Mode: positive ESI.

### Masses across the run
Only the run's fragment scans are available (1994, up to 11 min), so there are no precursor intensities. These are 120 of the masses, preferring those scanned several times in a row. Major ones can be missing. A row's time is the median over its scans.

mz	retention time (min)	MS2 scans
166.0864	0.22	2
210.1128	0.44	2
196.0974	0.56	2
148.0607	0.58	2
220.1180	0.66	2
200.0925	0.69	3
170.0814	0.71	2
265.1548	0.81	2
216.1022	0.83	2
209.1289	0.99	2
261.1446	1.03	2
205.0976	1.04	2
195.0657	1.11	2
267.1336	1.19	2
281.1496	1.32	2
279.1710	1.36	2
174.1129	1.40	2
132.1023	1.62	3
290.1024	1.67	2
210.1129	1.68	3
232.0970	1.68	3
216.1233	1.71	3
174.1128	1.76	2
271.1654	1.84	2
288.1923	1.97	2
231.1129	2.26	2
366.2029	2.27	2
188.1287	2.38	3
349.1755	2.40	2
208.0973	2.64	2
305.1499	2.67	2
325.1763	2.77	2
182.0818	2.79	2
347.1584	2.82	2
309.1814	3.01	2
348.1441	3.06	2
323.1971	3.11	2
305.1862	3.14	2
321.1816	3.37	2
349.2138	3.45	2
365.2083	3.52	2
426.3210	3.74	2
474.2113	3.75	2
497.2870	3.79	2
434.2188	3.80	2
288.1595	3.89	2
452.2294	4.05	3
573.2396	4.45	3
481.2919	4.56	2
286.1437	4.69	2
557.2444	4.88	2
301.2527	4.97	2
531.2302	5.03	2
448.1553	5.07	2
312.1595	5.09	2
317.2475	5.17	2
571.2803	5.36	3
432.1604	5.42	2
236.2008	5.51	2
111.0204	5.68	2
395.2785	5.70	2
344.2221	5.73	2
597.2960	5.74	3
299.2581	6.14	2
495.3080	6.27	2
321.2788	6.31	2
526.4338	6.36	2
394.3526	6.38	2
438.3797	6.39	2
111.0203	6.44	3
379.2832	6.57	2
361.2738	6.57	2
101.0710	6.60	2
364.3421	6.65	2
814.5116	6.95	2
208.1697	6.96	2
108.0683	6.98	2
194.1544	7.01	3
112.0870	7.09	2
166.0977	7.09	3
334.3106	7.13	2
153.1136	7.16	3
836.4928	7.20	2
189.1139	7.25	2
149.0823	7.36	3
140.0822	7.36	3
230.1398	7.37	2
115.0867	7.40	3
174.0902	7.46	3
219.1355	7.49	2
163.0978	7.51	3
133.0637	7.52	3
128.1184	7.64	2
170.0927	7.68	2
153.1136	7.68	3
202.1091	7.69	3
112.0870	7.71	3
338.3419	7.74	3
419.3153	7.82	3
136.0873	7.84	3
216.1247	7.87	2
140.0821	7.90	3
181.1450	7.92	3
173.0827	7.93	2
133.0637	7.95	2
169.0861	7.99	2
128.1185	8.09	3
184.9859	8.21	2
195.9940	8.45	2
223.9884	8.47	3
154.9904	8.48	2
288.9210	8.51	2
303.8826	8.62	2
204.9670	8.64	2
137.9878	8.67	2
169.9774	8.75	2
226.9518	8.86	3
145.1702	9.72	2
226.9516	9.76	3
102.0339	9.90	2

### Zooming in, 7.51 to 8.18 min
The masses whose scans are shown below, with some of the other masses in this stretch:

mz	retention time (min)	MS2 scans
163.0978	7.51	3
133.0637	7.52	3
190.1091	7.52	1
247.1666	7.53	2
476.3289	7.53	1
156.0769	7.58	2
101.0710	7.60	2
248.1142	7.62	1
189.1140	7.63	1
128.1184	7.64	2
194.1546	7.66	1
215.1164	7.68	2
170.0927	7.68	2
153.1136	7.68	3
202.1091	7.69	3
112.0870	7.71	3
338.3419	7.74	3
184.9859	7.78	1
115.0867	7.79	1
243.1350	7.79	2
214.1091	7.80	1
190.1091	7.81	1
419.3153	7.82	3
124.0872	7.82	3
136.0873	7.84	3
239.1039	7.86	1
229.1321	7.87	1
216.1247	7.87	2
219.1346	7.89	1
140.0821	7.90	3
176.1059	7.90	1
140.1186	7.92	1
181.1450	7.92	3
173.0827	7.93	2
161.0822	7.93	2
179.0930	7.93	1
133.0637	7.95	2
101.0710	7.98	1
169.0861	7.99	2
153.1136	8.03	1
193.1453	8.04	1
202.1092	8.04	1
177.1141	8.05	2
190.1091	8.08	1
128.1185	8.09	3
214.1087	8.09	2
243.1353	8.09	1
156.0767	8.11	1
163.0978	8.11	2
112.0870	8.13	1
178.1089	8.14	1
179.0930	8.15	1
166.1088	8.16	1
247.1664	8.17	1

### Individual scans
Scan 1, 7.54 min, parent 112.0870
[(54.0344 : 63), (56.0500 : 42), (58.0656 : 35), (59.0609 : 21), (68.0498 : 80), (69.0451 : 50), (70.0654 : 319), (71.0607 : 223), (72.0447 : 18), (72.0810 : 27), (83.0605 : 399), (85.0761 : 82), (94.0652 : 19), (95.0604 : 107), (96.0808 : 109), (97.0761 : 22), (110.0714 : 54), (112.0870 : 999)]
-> Ion formula C5H10N3+; adduct and structure open. Confidence 1.00.
Assigned peaks:
- 112.0870 C5H10N3+ precursor
- 95.0604 C5H7N2+ loss of NH3
- 85.0761 C4H9N2+ loss of HCN
- 83.0605 C4H7N2+ loss of CH3N
- 72.0810 C4H10N+ loss of CN2
- 71.0607 C3H7N2+ loss of C2H3N
- 70.0654 C4H8N+ loss of CH2N2
- 69.0451 C3H5N2+ loss of C2H5N
- 68.0498 C4H6N+ loss of CH4N2
- 59.0609 C2H7N2+ loss of C3H3N
- 58.0656 C3H8N+ loss of C2H2N2
- 56.0500 C3H6N+ loss of C2H4N2
- 54.0344 C3H4N+ loss of C2H6N2

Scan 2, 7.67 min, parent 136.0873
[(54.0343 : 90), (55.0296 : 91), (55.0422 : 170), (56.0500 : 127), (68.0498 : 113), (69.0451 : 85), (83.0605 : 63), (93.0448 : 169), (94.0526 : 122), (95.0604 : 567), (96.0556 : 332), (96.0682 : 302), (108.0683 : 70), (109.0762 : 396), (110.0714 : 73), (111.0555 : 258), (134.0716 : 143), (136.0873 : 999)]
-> Ion formula C7H10N3+; adduct and structure open. Confidence 0.94.
Assigned peaks:
- 136.0873 C7H10N3+ precursor
- 110.0714 C5H8N3+ loss of C2H2
- 109.0762 C6H9N2+ loss of HCN
- 108.0683 C6H8N2+•
- 96.0556 C4H6N3+ loss of C3H4
- 95.0604 C5H7N2+ loss of C2H3N
- 94.0526 C5H6N2+•
- 93.0448 C5H5N2+ loss of C2H5N
- 83.0605 C4H7N2+ loss of C3H3N
- 69.0451 C3H5N2+ loss of C4H5N
- 68.0498 C4H6N+ loss of C3H4N2
- 56.0500 C3H6N+ loss of C4H4N2
- 55.0296 C2H3N2+ loss of C5H7N
- 54.0343 C3H4N+ loss of C4H6N2

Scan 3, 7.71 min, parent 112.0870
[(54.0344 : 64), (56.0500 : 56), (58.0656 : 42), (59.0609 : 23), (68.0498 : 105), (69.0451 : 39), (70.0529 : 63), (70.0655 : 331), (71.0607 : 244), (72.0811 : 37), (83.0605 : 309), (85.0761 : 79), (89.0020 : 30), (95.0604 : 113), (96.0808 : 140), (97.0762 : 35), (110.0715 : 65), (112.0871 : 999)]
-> Ion formula C5H10N3+; adduct and structure open. Confidence 1.00.
Assigned peaks:
- 112.0871 C5H10N3+ precursor
- 95.0604 C5H7N2+ loss of NH3
- 85.0761 C4H9N2+ loss of HCN
- 83.0605 C4H7N2+ loss of CH3N
- 72.0811 C4H10N+ loss of CN2
- 71.0607 C3H7N2+ loss of C2H3N
- 70.0655 C4H8N+ loss of CH2N2
- 69.0451 C3H5N2+ loss of C2H5N
- 68.0498 C4H6N+ loss of CH4N2
- 59.0609 C2H7N2+ loss of C3H3N
- 58.0656 C3H8N+ loss of C2H2N2
- 56.0500 C3H6N+ loss of C2H4N2
- 54.0344 C3H4N+ loss of C2H6N2

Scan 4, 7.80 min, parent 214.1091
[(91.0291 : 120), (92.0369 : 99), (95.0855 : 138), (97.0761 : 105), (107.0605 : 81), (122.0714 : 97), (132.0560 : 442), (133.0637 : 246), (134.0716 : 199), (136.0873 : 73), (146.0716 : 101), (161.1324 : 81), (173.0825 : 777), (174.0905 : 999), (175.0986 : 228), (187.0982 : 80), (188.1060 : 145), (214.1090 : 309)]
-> Ion formula C11H12N5+; adduct and structure open. Confidence 0.96.
Assigned peaks:
- 214.1090 C11H12N5+ precursor
- 188.1060 C10H12N4+•
- 187.0982 C10H11N4+ loss of HCN
- 175.0986 C9H11N4+ loss of C2HN
- 174.0905 C9H10N4+•
- 173.0825 C9H9N4+ loss of C2H3N
- 146.0716 C8H8N3+ loss of C3H4N2
- 136.0873 C7H10N3+ loss of C4H2N2
- 134.0716 C7H8N3+ loss of C4H4N2
- 133.0637 C7H7N3+•
- 132.0560 C7H6N3+ loss of C4H6N2
- 122.0714 C6H8N3+ loss of C5H4N2
- 107.0605 C6H7N2+
- 97.0761 C5H9N2+
- 91.0291 C5H3N2+

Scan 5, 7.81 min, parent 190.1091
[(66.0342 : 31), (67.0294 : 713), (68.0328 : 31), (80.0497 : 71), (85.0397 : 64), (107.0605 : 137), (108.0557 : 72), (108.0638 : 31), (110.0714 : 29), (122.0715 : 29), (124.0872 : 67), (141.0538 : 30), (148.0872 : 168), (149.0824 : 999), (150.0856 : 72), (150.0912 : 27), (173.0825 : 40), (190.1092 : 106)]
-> Ion formula C9H12N5+; adduct and structure open. Confidence 0.99.
Assigned peaks:
- 190.1092 C9H12N5+ precursor
- 173.0825 C9H9N4+ loss of NH3
- 149.0824 C7H9N4+ loss of C2H3N
- 148.0872 C8H10N3+ loss of CH2N2
- 124.0872 C6H10N3+ loss of C3H2N2
- 108.0557 C5H6N3+ loss of C4H6N2
- 107.0605 C6H7N2+ loss of C3H5N3
- 80.0497 C5H6N+
- 67.0294 C3H3N2+

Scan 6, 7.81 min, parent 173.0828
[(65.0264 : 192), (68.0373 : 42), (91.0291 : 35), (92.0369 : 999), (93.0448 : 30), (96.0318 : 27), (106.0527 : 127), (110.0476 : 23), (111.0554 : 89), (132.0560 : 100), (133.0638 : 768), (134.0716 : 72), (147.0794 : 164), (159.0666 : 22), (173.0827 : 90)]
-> Ion formula C9H9N4+; adduct and structure open. May be an in-source fragment. Confidence 0.92.
Assigned peaks:
- 173.0827 C9H9N4+ precursor
- 147.0794 C8H9N3+•
- 134.0716 C7H8N3+ loss of C2HN
- 133.0638 C7H7N3+•
- 132.0560 C7H6N3+ loss of C2H3N
- 106.0527 C6H6N2+•
- 92.0369 C5H4N2+•
- 65.0264 C4H3N+•

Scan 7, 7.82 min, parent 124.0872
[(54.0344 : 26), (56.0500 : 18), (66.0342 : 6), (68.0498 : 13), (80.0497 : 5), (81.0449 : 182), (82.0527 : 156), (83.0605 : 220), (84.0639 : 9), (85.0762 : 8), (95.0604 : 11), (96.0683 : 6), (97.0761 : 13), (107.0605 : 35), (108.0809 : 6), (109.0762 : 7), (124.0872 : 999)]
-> Ion formula C6H10N3+; adduct and structure open. Confidence 1.00.
Assigned peaks:
- 124.0872 C6H10N3+ precursor
- 107.0605 C6H7N2+ loss of NH3
- 97.0761 C5H9N2+ loss of HCN
- 95.0604 C5H7N2+ loss of CH3N
- 83.0605 C4H7N2+ loss of C2H3N
- 81.0449 C4H5N2+ loss of C2H5N
- 68.0498 C4H6N+ loss of C2H4N2
- 56.0500 C3H6N+ loss of C3H4N2
- 54.0344 C3H4N+ loss of C3H6N2

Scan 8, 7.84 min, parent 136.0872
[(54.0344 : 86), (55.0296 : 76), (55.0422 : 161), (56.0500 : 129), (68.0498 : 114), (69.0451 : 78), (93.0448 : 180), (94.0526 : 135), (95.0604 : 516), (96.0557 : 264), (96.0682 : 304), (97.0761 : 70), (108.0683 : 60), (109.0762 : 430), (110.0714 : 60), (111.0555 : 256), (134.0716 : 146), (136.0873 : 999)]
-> Ion formula C7H10N3+; adduct and structure open. Confidence 0.94.
Assigned peaks:
- 136.0873 C7H10N3+ precursor
- 110.0714 C5H8N3+ loss of C2H2
- 109.0762 C6H9N2+ loss of HCN
- 108.0683 C6H8N2+•
- 97.0761 C5H9N2+ loss of C2HN
- 96.0557 C4H6N3+ loss of C3H4
- 95.0604 C5H7N2+ loss of C2H3N
- 94.0526 C5H6N2+•
- 93.0448 C5H5N2+ loss of C2H5N
- 69.0451 C3H5N2+ loss of C4H5N
- 68.0498 C4H6N+ loss of C3H4N2
- 56.0500 C3H6N+ loss of C4H4N2
- 55.0296 C2H3N2+ loss of C5H7N
- 54.0344 C3H4N+ loss of C4H6N2

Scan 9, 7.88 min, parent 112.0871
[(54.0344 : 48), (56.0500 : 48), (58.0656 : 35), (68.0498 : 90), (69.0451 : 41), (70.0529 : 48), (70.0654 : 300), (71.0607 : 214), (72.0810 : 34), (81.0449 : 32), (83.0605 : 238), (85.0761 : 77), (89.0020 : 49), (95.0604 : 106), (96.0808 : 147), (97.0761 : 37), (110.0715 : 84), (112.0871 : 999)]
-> Ion formula C5H10N3+; adduct and structure open. Confidence 1.00.
Assigned peaks:
- 112.0871 C5H10N3+ precursor
- 95.0604 C5H7N2+ loss of NH3
- 85.0761 C4H9N2+ loss of HCN
- 83.0605 C4H7N2+ loss of CH3N
- 81.0449 C4H5N2+ loss of CH5N
- 72.0810 C4H10N+ loss of CN2
- 71.0607 C3H7N2+ loss of C2H3N
- 70.0654 C4H8N+ loss of CH2N2
- 69.0451 C3H5N2+ loss of C2H5N
- 68.0498 C4H6N+ loss of CH4N2
- 58.0656 C3H8N+ loss of C2H2N2
- 56.0500 C3H6N+ loss of C2H4N2
- 54.0344 C3H4N+ loss of C2H6N2

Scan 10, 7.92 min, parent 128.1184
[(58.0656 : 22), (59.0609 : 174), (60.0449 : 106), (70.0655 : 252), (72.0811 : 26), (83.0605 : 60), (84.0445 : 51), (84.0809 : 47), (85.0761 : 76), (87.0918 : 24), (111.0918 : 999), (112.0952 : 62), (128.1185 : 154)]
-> Ion formula C6H14N3+; adduct and structure open. Confidence 1.00.
Candidates for C6H13N3 [M+H]+, with the chance of each:
- 2-(2-methyl-4,5-dihydroimidazol-1-yl)ethanamine, CC1=NCCN1CCN: 10%
- something else: 90%
Assigned peaks:
- 128.1185 C6H14N3+ precursor
- 111.0918 C6H11N2+ loss of NH3
- 85.0761 C4H9N2+ loss of C2H5N
- 84.0809 C5H10N+ loss of CH4N2
- 83.0605 C4H7N2+ loss of C2H7N
- 70.0655 C4H8N+ loss of C2H6N2
- 59.0609 C2H7N2+ loss of C4H7N

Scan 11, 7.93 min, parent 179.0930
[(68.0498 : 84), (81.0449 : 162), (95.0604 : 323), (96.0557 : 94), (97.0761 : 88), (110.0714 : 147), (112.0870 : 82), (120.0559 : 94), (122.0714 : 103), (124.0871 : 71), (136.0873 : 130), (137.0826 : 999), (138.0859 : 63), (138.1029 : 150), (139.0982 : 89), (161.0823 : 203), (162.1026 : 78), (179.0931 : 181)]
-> Ion formula C8H11N4O+; adduct and structure open. Confidence 0.96.
Assigned peaks:
- 179.0931 C8H11N4O+ precursor
- 161.0823 C8H9N4+ loss of H2O
- 137.0826 C6H9N4+ loss of C2H2O
- 136.0873 C7H10N3+ loss of HNCO
- 124.0871 C6H10N3+ loss of C2HNO
- 122.0714 C6H8N3+ loss of C2H3NO
- 120.0559 C6H6N3+ loss of C2H5NO
- 112.0870 C5H10N3+ loss of C3HNO
- 110.0714 C5H8N3+ loss of C3H3NO
- 97.0761 C5H9N2+ loss of C3H2N2O
- 96.0557 C4H6N3+ loss of C4H5NO
- 95.0604 C5H7N2+ loss of C3H4N2O
- 81.0449 C4H5N2+ loss of C4H6N2O
- 68.0498 C4H6N+

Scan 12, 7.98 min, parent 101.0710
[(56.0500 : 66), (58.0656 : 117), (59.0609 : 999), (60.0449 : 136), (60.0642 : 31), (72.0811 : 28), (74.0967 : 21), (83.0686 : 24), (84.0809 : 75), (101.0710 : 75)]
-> Ion C4H9N2O+, likely [M+H]+ of C4H8N2O; structure open. Confidence 0.81.
Assigned peaks:
- 101.0710 C4H9N2O+ precursor
- 60.0449 C2H6NO+ loss of C2H3N
- 59.0609 C2H7N2+ loss of C2H2O
- 58.0656 C3H8N+ loss of HNCO
- 56.0500 C3H6N+ loss of CH3NO

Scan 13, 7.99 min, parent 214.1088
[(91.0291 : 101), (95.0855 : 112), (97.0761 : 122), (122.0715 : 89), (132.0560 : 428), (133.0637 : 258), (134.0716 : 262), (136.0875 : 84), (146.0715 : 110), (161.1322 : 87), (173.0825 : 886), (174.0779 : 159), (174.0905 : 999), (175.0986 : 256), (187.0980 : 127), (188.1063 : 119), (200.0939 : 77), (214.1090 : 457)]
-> Ion formula C11H12N5+; adduct and structure open. Confidence 0.96.
Assigned peaks:
- 214.1090 C11H12N5+ precursor
- 200.0939 C10H10N5+ loss of CH2
- 188.1063 C10H12N4+•
- 187.0980 C10H11N4+ loss of HCN
- 175.0986 C9H11N4+ loss of C2HN
- 174.0905 C9H10N4+•
- 174.0779 C8H8N5+ loss of C3H4
- 173.0825 C9H9N4+ loss of C2H3N
- 146.0715 C8H8N3+ loss of C3H4N2
- 136.0875 C7H10N3+ loss of C4H2N2
- 134.0716 C7H8N3+ loss of C4H4N2
- 133.0637 C7H7N3+•
- 132.0560 C7H6N3+ loss of C4H6N2
- 122.0715 C6H8N3+ loss of C5H4N2
- 97.0761 C5H9N2+
- 91.0291 C5H3N2+

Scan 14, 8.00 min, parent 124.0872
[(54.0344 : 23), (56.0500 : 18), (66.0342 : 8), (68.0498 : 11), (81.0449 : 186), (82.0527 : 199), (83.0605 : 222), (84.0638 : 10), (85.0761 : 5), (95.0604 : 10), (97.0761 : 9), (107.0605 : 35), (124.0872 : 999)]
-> Ion formula C6H10N3+; adduct and structure open. Confidence 1.00.
Assigned peaks:
- 124.0872 C6H10N3+ precursor
- 107.0605 C6H7N2+ loss of NH3
- 97.0761 C5H9N2+ loss of HCN
- 95.0604 C5H7N2+ loss of CH3N
- 83.0605 C4H7N2+ loss of C2H3N
- 81.0449 C4H5N2+ loss of C2H5N
- 68.0498 C4H6N+ loss of C2H4N2
- 56.0500 C3H6N+ loss of C3H4N2
- 54.0344 C3H4N+ loss of C3H6N2

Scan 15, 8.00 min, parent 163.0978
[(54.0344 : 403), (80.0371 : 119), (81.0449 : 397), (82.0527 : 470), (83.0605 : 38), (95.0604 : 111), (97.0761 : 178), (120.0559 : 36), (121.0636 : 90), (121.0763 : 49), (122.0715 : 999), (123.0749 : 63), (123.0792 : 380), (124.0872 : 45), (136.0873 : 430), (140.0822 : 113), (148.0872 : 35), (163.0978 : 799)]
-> Ion formula C8H11N4+; adduct and structure open. Confidence 1.00.
Assigned peaks:
- 163.0978 C8H11N4+ precursor
- 136.0873 C7H10N3+ loss of HCN
- 124.0872 C6H10N3+ loss of C2HN
- 123.0792 C6H9N3+•
- 122.0715 C6H8N3+ loss of C2H3N
- 121.0763 C7H9N2+ loss of CH2N2
- 97.0761 C5H9N2+ loss of C3H2N2
- 95.0604 C5H7N2+ loss of C3H4N2
- 81.0449 C4H5N2+ loss of C4H6N2
- 80.0371 C4H4N2+•
- 54.0344 C3H4N+

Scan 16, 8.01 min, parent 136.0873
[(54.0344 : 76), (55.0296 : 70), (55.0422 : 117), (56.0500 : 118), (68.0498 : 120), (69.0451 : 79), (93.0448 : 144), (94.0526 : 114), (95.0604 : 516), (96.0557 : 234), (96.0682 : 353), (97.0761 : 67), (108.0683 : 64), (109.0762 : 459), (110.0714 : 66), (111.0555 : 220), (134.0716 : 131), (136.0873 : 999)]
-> Ion formula C7H10N3+; adduct and structure open. Confidence 0.94.
Assigned peaks:
- 136.0873 C7H10N3+ precursor
- 110.0714 C5H8N3+ loss of C2H2
- 109.0762 C6H9N2+ loss of HCN
- 108.0683 C6H8N2+•
- 97.0761 C5H9N2+ loss of C2HN
- 96.0557 C4H6N3+ loss of C3H4
- 95.0604 C5H7N2+ loss of C2H3N
- 94.0526 C5H6N2+•
- 93.0448 C5H5N2+ loss of C2H5N
- 69.0451 C3H5N2+ loss of C4H5N
- 68.0498 C4H6N+ loss of C3H4N2
- 56.0500 C3H6N+ loss of C4H4N2
- 55.0296 C2H3N2+ loss of C5H7N
- 54.0344 C3H4N+ loss of C4H6N2

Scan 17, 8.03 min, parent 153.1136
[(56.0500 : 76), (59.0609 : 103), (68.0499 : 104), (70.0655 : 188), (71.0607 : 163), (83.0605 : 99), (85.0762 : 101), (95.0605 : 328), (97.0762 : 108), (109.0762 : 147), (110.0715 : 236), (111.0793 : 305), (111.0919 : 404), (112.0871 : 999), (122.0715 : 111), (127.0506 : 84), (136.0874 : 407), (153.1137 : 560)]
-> Ion formula C7H13N4+; adduct and structure open. Confidence 0.99.
Assigned peaks:
- 153.1137 C7H13N4+ precursor
- 136.0874 C7H10N3+ loss of NH3
- 122.0715 C6H8N3+ loss of CH5N
- 112.0871 C5H10N3+ loss of C2H3N
- 111.0919 C6H11N2+ loss of CH2N2
- 110.0715 C5H8N3+ loss of C2H5N
- 109.0762 C6H9N2+ loss of CH4N2
- 97.0762 C5H9N2+ loss of C2H4N2
- 95.0605 C5H7N2+ loss of C2H6N2
- 85.0762 C4H9N2+ loss of C3H4N2
- 83.0605 C4H7N2+ loss of C3H6N2
- 71.0607 C3H7N2+ loss of C4H6N2
- 70.0655 C4H8N+ loss of C3H5N3
- 68.0499 C4H6N+ loss of C3H7N3
- 59.0609 C2H7N2+ loss of C5H6N2
- 56.0500 C3H6N+ loss of C4H7N3

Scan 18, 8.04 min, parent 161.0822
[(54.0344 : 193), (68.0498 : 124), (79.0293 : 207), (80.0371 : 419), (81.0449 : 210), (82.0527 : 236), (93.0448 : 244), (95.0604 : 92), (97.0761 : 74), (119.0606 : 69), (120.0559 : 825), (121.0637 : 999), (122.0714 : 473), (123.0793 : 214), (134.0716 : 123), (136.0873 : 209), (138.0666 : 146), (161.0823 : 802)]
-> Ion formula C8H9N4+; adduct and structure open. Confidence 1.00.
Assigned peaks:
- 161.0823 C8H9N4+ precursor
- 134.0716 C7H8N3+ loss of HCN
- 122.0714 C6H8N3+ loss of C2HN
- 121.0637 C6H7N3+•
- 120.0559 C6H6N3+ loss of C2H3N
- 119.0606 C7H7N2+ loss of CH2N2
- 95.0604 C5H7N2+ loss of C3H2N2
- 93.0448 C5H5N2+ loss of C3H4N2
- 81.0449 C4H5N2+ loss of C4H4N2
- 80.0371 C4H4N2+•
- 79.0293 C4H3N2+ loss of C4H6N2
- 68.0498 C4H6N+ loss of C4H3N3
- 54.0344 C3H4N+

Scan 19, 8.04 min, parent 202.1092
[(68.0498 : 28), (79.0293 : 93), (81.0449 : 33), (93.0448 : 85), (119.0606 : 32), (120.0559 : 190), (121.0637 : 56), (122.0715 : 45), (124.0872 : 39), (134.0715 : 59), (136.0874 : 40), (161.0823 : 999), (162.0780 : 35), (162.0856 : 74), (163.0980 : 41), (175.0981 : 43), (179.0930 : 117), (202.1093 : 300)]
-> Ion formula C10H12N5+; adduct and structure open. Confidence 0.99.
Assigned peaks:
- 202.1093 C10H12N5+ precursor
- 175.0981 C9H11N4+ loss of HCN
- 163.0980 C8H11N4+ loss of C2HN
- 161.0823 C8H9N4+ loss of C2H3N
- 136.0874 C7H10N3+ loss of C3H2N2
- 134.0715 C7H8N3+ loss of C3H4N2
- 122.0715 C6H8N3+ loss of C4H4N2
- 120.0559 C6H6N3+ loss of C4H6N2
- 93.0448 C5H5N2+
- 79.0293 C4H3N2+

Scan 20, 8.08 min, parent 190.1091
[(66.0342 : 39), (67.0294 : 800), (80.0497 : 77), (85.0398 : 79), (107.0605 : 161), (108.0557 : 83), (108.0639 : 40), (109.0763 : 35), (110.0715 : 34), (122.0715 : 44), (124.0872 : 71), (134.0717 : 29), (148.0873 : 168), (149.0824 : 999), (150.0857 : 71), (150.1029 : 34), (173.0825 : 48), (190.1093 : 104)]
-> Ion formula C9H12N5+; adduct and structure open. Confidence 0.99.
Assigned peaks:
- 190.1093 C9H12N5+ precursor
- 173.0825 C9H9N4+ loss of NH3
- 149.0824 C7H9N4+ loss of C2H3N
- 148.0873 C8H10N3+ loss of CH2N2
- 124.0872 C6H10N3+ loss of C3H2N2
- 122.0715 C6H8N3+ loss of C3H4N2
- 108.0557 C5H6N3+ loss of C4H6N2
- 107.0605 C6H7N2+ loss of C3H5N3
- 80.0497 C5H6N+
- 67.0294 C3H3N2+

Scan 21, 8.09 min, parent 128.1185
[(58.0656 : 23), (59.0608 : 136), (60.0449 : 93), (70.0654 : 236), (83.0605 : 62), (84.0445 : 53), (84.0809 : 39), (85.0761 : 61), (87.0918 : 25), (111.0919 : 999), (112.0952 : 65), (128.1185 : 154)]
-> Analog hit: 1-Methylhistamine | Cn1cnc(CCN)c1 | [M+H]+ | delta +2.0157 | +H2. Formula C6H13N3, [M+H]+. The link is tentative.
Assigned peaks:
- 128.1185 C6H14N3+ precursor
- 111.0919 C6H11N2+ loss of NH3
- 84.0809 C5H10N+ loss of CH4N2
- 83.0605 C4H7N2+ loss of C2H7N
- 70.0654 C4H8N+ loss of C2H6N2
- 58.0656 C3H8N+ loss of C3H6N2

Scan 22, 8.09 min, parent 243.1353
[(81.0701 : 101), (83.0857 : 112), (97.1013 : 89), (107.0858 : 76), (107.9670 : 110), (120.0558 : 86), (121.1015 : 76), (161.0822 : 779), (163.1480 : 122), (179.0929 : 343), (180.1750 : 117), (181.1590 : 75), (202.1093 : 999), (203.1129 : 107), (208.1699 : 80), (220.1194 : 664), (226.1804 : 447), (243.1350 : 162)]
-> Ion formula C12H15N6+; adduct and structure open. Another ion of the same compound would help confirm this. Confidence 0.97.
Assigned peaks:
- 243.1350 C12H15N6+ precursor
- 202.1093 C10H12N5+ loss of C2H3N
- 161.0822 C8H9N4+ loss of C4H6N2
- 120.0558 C6H6N3+
- 107.0858 C8H11+
- 83.0857 C6H11+
- 81.0701 C6H9+

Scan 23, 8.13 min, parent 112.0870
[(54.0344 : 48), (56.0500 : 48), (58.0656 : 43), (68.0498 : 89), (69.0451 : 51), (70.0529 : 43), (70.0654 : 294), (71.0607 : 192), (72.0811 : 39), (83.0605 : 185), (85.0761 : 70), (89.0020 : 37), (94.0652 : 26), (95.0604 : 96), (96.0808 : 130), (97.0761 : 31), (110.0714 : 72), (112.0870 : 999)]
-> Ion formula C5H10N3+; adduct and structure open. Confidence 1.00.
Assigned peaks:
- 112.0870 C5H10N3+ precursor
- 95.0604 C5H7N2+ loss of NH3
- 85.0761 C4H9N2+ loss of HCN
- 83.0605 C4H7N2+ loss of CH3N
- 72.0811 C4H10N+ loss of CN2
- 71.0607 C3H7N2+ loss of C2H3N
- 70.0654 C4H8N+ loss of CH2N2
- 69.0451 C3H5N2+ loss of C2H5N
- 68.0498 C4H6N+ loss of CH4N2
- 58.0656 C3H8N+ loss of C2H2N2
- 56.0500 C3H6N+ loss of C2H4N2
- 54.0344 C3H4N+ loss of C2H6N2

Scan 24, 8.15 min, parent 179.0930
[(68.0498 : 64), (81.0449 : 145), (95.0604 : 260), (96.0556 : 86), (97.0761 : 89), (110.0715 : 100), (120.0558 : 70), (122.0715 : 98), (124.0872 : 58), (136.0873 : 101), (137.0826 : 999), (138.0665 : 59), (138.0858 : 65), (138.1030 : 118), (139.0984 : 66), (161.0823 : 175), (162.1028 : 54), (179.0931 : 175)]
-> Ion formula C8H11N4O+; adduct and structure open. Confidence 0.96.
Assigned peaks:
- 179.0931 C8H11N4O+ precursor
- 161.0823 C8H9N4+ loss of H2O
- 138.0665 C6H8N3O+ loss of C2H3N
- 137.0826 C6H9N4+ loss of C2H2O
- 136.0873 C7H10N3+ loss of HNCO
- 124.0872 C6H10N3+ loss of C2HNO
- 122.0715 C6H8N3+ loss of C2H3NO
- 120.0558 C6H6N3+ loss of C2H5NO
- 110.0715 C5H8N3+ loss of C3H3NO
- 97.0761 C5H9N2+ loss of C3H2N2O
- 96.0556 C4H6N3+ loss of C4H5NO
- 95.0604 C5H7N2+ loss of C3H4N2O
- 81.0449 C4H5N2+ loss of C4H6N2O
- 68.0498 C4H6N+

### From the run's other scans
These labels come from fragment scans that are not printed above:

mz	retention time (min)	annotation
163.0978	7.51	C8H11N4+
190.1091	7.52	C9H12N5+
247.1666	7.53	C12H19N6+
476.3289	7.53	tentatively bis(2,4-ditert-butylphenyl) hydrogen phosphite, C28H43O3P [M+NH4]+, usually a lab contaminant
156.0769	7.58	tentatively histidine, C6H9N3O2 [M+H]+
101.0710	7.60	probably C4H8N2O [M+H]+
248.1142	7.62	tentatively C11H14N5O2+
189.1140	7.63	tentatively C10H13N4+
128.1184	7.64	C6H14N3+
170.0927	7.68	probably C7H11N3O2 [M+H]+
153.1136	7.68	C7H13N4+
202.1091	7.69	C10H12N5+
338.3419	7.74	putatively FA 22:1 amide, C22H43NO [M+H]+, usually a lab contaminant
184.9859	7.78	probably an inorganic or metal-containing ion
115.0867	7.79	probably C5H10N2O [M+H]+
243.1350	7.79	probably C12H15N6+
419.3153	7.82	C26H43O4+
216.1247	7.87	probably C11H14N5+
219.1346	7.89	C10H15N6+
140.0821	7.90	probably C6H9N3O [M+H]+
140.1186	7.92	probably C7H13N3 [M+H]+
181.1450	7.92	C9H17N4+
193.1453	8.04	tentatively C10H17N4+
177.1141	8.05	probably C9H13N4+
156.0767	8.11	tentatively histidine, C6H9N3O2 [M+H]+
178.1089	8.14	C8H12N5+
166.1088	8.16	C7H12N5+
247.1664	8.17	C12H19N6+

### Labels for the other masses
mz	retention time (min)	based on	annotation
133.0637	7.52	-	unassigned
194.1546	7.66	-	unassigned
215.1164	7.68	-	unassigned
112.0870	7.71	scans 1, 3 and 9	C5H10N3+
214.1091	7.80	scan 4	C11H12N5+
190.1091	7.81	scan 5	C9H12N5+
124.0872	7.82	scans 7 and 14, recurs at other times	C6H10N3+ (perhaps background, or a peak's tail)
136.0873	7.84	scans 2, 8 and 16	C7H10N3+
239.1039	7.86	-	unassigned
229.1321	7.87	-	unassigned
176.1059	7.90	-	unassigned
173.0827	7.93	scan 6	probably C9H9N4+
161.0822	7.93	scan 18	C8H9N4+
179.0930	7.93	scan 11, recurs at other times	C8H11N4O+ (perhaps background, or a peak's tail)
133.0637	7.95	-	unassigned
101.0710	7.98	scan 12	probably C4H8N2O [M+H]+
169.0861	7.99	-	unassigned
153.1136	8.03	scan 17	C7H13N4+
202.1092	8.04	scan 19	C10H12N5+
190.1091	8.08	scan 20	C9H12N5+
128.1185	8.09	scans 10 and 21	probably C6H13N3 [M+H]+
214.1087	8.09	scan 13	C11H12N5+
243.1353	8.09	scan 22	probably C12H15N6+
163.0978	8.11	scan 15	C8H11N4+
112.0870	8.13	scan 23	C5H10N3+
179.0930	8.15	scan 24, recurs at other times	C8H11N4O+ (perhaps background, or a peak's tail)